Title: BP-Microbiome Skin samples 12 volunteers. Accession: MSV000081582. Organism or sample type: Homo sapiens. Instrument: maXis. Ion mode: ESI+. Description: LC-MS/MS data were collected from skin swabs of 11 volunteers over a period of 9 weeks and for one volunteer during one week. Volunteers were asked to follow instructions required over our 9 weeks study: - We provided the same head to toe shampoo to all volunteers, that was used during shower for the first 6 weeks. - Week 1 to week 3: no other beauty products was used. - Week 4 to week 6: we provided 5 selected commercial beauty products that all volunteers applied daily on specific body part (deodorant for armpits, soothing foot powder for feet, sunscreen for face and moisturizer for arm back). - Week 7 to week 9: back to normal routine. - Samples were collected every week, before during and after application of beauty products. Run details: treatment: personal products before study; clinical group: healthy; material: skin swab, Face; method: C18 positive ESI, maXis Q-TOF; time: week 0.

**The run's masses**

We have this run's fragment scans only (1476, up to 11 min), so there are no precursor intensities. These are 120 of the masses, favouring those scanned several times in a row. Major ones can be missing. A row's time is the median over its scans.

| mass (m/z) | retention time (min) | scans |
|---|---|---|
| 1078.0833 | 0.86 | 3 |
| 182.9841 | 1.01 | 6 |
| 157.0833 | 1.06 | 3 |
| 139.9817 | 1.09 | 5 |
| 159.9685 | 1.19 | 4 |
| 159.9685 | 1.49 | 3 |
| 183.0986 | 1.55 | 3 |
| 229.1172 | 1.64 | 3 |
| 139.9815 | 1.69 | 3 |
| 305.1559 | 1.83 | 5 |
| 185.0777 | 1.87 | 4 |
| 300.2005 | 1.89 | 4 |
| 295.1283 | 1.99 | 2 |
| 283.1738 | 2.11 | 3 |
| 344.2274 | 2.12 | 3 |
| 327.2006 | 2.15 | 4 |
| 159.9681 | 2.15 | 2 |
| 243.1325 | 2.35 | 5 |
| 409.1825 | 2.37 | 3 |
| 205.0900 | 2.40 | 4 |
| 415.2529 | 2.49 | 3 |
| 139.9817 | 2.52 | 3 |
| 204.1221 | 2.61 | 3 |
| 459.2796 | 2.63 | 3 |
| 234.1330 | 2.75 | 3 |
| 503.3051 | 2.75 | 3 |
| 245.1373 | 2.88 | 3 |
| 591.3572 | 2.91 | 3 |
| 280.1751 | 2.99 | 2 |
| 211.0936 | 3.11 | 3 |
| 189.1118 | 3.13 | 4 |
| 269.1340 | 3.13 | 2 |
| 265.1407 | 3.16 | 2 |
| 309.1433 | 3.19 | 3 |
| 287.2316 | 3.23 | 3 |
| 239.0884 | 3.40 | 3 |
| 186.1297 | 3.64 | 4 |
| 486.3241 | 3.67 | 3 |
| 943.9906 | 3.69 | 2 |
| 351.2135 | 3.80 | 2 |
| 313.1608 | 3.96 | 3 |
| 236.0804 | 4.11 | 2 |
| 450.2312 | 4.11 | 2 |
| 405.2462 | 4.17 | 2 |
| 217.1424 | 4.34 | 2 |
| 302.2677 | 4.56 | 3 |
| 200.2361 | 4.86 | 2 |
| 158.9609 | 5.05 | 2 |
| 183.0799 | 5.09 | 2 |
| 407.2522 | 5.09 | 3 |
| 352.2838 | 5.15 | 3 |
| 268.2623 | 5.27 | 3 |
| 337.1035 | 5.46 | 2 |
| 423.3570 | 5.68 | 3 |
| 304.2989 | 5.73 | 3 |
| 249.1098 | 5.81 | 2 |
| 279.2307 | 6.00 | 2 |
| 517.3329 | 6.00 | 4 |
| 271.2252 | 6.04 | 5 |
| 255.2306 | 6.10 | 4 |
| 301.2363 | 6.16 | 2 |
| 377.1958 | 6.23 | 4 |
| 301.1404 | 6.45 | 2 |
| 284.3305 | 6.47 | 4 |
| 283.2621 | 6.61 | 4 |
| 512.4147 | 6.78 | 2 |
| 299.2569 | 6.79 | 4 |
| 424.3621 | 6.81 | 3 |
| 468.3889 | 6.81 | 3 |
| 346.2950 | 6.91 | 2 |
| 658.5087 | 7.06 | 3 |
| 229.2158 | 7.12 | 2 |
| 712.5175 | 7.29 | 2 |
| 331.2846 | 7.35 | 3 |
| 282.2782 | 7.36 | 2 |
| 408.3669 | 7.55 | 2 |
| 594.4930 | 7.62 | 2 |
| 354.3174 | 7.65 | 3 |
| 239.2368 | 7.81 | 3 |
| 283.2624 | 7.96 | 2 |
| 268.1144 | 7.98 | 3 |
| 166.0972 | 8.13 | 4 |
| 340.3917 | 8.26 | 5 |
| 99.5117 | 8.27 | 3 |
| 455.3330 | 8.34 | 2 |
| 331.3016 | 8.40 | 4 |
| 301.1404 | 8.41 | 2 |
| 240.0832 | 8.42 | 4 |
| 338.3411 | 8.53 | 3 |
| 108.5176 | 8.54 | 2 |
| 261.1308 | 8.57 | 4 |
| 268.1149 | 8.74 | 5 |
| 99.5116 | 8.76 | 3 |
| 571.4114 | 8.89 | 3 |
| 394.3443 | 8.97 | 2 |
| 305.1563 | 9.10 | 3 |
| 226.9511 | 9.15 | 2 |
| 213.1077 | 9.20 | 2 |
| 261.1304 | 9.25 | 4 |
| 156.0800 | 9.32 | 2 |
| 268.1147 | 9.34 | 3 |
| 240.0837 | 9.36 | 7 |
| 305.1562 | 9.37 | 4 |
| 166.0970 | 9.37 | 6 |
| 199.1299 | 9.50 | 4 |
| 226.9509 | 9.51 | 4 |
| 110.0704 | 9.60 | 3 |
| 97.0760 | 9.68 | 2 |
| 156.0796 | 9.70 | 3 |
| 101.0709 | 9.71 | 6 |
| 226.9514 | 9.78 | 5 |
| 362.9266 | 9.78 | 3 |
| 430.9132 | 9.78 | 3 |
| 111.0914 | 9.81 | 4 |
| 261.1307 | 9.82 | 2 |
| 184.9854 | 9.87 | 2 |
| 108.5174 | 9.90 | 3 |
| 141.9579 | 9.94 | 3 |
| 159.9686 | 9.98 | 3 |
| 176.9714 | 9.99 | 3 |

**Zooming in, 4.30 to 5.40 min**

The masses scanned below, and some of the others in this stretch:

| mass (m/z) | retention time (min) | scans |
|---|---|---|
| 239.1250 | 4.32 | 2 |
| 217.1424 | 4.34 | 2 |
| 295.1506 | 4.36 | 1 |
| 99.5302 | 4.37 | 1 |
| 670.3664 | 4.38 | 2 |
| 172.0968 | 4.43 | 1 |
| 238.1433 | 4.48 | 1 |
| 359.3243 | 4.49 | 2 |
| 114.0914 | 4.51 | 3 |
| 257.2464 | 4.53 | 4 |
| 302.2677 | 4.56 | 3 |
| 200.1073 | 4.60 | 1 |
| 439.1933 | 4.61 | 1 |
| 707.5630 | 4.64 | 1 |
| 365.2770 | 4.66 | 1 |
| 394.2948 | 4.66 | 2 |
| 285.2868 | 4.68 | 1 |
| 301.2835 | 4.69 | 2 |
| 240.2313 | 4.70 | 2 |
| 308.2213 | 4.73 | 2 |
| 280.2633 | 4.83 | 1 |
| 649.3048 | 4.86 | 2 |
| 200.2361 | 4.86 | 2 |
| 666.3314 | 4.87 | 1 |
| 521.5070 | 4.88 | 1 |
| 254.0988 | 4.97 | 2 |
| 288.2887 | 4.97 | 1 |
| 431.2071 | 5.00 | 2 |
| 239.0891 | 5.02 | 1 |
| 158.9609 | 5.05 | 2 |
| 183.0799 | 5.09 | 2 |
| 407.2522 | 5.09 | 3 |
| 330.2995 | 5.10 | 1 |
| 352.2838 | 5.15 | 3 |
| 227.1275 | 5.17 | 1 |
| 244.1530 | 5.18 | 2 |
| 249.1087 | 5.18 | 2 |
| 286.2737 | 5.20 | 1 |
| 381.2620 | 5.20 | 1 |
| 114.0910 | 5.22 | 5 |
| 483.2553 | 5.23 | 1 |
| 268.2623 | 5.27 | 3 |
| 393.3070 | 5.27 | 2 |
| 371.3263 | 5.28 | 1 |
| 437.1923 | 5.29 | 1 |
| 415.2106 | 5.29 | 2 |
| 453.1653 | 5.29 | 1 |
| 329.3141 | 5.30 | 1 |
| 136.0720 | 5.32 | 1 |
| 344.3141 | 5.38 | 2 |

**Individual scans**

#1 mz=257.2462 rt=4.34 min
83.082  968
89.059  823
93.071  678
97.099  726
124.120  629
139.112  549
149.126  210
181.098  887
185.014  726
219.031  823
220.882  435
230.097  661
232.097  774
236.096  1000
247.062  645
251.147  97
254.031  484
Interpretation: By mass alone: 89.059 C4H9O2+.

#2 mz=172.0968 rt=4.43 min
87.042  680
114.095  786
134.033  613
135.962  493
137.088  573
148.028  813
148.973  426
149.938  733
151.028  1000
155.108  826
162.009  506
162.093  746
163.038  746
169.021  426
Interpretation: Ion formula probably C8H14NO3+. This ion alone may not settle the call. Much of the strong signal is not assigned to this ion.

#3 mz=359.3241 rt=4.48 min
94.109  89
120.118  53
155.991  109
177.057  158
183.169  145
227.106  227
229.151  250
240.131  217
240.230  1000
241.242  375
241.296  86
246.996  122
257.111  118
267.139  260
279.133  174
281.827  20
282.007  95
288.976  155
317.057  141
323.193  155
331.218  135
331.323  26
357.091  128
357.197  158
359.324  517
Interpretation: Ion formula probably C20H43N2O3+. A better scan would help confirm this. Much of the strong signal is not assigned to this ion.

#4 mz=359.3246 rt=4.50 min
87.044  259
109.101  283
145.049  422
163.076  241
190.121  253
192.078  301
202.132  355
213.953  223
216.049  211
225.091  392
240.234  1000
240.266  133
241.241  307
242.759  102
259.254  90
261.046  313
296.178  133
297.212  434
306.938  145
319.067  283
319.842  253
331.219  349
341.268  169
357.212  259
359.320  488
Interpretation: Ion formula probably C20H43N2O3+. A better scan would help confirm this.

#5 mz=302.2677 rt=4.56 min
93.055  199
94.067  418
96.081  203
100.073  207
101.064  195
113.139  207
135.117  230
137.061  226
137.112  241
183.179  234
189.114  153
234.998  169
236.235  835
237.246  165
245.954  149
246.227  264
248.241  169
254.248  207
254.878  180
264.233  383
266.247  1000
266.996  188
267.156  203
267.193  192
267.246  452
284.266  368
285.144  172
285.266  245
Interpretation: Ion formula probably C17H36NO3+. A better scan would help confirm this. Much of the strong signal is not assigned to this ion.

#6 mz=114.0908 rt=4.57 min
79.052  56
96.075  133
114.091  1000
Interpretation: Ion formula C6H12NO+; adduct and structure open. A better scan would help confirm this.

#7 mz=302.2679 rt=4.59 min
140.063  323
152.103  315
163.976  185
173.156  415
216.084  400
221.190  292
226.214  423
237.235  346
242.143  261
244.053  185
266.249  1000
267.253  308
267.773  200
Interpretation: Ion formula probably C17H36NO3+. A better scan would help confirm this.

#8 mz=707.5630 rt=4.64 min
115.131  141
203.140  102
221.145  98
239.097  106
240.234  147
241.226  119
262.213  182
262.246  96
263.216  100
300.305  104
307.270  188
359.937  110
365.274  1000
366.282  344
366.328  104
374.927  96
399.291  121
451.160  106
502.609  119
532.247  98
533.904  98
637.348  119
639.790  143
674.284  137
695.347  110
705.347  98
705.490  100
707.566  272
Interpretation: Lauramidopropyl betaine, CCCCCCCCCCCC(=O)NCCC[N+](C)(C)CC(=O)[O-] or a close isomer (C19H38N2O3, [2M+Na]+). This ion alone may not settle the call.
Fragment ions: 239.097 C6H15N4O6+; 241.226 C14H29N2O+; 399.291 C18H40N4NaO4+; 707.566 precursor

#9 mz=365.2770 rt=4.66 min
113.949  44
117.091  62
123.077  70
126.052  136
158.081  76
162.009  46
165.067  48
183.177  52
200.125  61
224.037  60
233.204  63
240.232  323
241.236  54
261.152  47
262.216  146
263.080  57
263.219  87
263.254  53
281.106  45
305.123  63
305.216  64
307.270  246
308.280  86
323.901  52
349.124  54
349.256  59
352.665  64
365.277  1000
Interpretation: Elutes with scan 8, and together they fit one molecule, C19H38N2O3, as [2M+Na]+ there and [M+Na]+ here. Lauramidopropyl betaine, CCCCCCCCCCCC(=O)NCCC[N+](C)(C)CC(=O)[O-] or a close isomer (C19H38N2O3, [M+Na]+).
Fragment ions: 117.091 C6H13O2+; 126.052 C4H9NNaO2+; 158.081 C7H12NO3+; 200.125 C8H19NNaO3+; 240.232 C15H30NO+; 307.270 C17H36N2NaO+ loss of C2H2O2; 365.277 precursor

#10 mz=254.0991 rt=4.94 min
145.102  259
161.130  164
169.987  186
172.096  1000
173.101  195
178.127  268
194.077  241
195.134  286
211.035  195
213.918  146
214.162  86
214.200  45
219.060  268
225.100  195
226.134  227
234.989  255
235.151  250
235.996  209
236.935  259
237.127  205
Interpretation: Precursor loses H2O + NH3 to 219.060, C2H4O2 to 194.077.

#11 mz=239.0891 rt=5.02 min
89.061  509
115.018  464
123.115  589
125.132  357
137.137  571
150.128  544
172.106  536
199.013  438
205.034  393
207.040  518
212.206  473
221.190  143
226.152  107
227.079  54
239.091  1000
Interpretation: By mass alone: 89.061 C4H9O2+.

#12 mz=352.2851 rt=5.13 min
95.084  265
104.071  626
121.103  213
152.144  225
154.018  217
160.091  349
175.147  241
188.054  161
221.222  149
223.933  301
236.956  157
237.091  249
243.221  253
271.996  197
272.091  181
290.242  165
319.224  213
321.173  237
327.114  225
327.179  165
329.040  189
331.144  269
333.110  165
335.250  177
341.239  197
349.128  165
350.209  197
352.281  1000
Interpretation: Ion formula probably C21H38NO3+. Much of the strong signal is not assigned to this ion.

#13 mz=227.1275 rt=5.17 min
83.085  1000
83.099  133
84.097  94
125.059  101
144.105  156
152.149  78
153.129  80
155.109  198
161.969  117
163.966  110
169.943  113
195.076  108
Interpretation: Ion formula probably C12H19O4+.
Candidates for C12H18O4 [M+H]+, with the chance of each: 17% 1,6-Bis(acryloyloxy)hexane, C=CC(=O)OCCCCCCOC(=O)C=C; 7% (3-methyl-5-prop-2-enoyloxypentyl) prop-2-enoate, C=CC(=O)OCCC(C)CCOC(=O)C=C; 76% something else
Fragment ions: 83.085 C6H11+; 125.059 C7H9O2+

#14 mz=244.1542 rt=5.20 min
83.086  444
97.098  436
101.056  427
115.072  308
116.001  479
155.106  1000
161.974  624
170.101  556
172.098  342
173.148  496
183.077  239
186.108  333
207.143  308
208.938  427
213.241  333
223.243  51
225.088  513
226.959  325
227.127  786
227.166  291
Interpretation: Ion formula probably C12H22NO4+. Much of the strong signal is not assigned to this ion.

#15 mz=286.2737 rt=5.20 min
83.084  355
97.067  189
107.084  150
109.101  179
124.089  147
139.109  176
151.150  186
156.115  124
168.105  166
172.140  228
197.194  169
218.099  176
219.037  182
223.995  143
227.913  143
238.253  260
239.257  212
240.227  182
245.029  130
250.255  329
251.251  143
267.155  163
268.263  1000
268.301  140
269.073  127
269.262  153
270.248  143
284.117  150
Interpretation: Ion formula C17H36NO2+; adduct and structure open. Much of the strong signal is not assigned to this ion.

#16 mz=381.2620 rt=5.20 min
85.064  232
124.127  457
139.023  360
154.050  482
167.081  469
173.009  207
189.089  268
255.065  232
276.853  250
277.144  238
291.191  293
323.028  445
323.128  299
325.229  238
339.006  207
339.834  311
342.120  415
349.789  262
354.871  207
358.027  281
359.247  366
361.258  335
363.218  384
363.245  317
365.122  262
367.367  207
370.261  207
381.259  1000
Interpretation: Ion formula probably C20H38NaO5+. This ion alone may not settle the call. Much of the strong signal is not assigned to this ion.

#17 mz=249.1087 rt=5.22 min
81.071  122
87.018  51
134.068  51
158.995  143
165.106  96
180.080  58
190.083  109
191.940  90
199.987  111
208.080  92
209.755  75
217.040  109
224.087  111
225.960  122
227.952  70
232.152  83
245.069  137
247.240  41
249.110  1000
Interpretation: Ion formula probably C12H18NaO4+. This ion alone may not settle the call.

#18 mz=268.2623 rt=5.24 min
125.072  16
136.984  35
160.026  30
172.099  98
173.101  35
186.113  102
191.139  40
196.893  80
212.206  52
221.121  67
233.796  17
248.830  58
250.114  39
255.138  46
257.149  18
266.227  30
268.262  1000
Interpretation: Ion formula probably C17H34NO+. A better scan would help confirm this.

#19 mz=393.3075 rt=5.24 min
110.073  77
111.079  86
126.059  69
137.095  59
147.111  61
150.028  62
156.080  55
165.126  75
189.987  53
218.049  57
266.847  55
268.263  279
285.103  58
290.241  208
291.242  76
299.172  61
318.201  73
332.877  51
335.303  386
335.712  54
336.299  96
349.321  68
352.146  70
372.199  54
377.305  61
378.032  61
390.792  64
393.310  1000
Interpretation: Ion formula probably C21H42N2NaO3+. This ion alone may not settle the call.

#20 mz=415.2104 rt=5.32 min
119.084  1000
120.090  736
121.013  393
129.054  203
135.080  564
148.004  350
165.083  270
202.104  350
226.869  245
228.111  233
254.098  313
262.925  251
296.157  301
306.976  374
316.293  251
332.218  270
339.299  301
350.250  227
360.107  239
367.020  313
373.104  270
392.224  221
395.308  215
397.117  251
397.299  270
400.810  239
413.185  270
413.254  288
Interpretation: Ion formula C24H31O6+; adduct and structure open. A better scan would help confirm this. Much of the strong signal is not assigned to this ion.

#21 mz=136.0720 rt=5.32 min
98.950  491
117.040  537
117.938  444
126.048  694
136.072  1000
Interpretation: Ion formula probably C6H11NNaO+. This ion alone may not settle the call.

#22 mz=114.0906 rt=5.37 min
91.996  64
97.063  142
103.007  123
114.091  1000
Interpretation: Ion formula C6H12NO+; adduct and structure open. A better scan would help confirm this.

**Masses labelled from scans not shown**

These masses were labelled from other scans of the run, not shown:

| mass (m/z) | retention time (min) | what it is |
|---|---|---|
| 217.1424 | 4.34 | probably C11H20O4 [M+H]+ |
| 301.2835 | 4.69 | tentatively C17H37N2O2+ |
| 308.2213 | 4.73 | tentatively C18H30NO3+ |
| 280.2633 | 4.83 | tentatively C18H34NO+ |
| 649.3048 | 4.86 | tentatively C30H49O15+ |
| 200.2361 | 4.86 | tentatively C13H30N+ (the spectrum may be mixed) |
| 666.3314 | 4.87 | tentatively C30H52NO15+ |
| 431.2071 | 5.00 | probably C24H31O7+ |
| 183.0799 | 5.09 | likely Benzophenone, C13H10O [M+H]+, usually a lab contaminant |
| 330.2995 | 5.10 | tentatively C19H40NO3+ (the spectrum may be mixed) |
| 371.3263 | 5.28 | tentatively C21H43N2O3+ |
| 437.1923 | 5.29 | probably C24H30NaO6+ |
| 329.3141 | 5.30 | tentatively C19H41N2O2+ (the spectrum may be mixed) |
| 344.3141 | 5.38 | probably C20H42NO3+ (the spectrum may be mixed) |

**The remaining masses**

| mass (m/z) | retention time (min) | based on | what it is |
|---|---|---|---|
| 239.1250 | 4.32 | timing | probably [M+Na]+ of the molecule that gives 217.1424 (C11H20O4) |
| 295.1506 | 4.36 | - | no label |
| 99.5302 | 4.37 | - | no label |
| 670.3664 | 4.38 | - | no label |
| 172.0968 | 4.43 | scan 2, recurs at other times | tentatively C8H14NO3+ (the spectrum may be mixed) (perhaps background, or a peak's tail) |
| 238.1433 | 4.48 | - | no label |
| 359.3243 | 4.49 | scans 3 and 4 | tentatively C20H43N2O3+ (the spectrum may be mixed) |
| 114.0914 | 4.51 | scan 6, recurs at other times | probably C6H12NO+ (perhaps background, or a peak's tail) |
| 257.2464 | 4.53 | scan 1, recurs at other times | no label (perhaps background, or a peak's tail) |
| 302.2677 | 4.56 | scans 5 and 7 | tentatively C17H36NO3+ (the spectrum may be mixed) |
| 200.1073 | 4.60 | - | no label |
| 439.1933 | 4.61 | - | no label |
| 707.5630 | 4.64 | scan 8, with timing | probably [2M+Na]+ of the molecule that gives 365.2770 (Lauramidopropyl betaine or an isomer), usually a lab contaminant |
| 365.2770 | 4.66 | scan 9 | Lauramidopropyl betaine or an isomer, C19H38N2O3 [M+Na]+, usually a lab contaminant |
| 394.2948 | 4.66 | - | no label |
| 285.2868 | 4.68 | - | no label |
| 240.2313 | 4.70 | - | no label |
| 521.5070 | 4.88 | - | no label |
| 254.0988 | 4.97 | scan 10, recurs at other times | no label (perhaps background, or a peak's tail) |
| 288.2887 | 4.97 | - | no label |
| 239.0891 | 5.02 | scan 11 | no label |
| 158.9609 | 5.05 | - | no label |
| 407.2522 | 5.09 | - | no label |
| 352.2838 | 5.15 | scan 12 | tentatively C21H38NO3+ (the spectrum may be mixed) |
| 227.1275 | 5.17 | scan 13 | tentatively C12H19O4+ |
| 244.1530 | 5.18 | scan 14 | tentatively C12H22NO4+ (the spectrum may be mixed) |
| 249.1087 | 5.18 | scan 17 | tentatively C12H18NaO4+ |
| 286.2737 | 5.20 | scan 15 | probably C17H36NO2+ (the spectrum may be mixed) |
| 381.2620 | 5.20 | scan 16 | tentatively C20H38NaO5+ (the spectrum may be mixed) |
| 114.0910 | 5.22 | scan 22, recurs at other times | probably C6H12NO+ (perhaps background, or a peak's tail) |
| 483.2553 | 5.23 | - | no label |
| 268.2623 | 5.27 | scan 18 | tentatively C17H34NO+ |
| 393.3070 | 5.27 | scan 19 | tentatively C21H42N2NaO3+ |
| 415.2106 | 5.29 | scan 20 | probably C24H31O6+ (the spectrum may be mixed) |
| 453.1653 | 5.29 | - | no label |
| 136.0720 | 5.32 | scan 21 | tentatively C6H11NNaO+ |

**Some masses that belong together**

- At 4.34 min, 2 masses probably come from one molecule, C11H20O4: 217.1424 [M+H]+ and 239.1250 [M+Na]+.
- At 4.66 min, 2 masses probably come from one molecule, Lauramidopropyl betaine or an isomer (C19H38N2O3), usually a lab contaminant: 365.2770 [M+Na]+ and 707.5630 [2M+Na]+.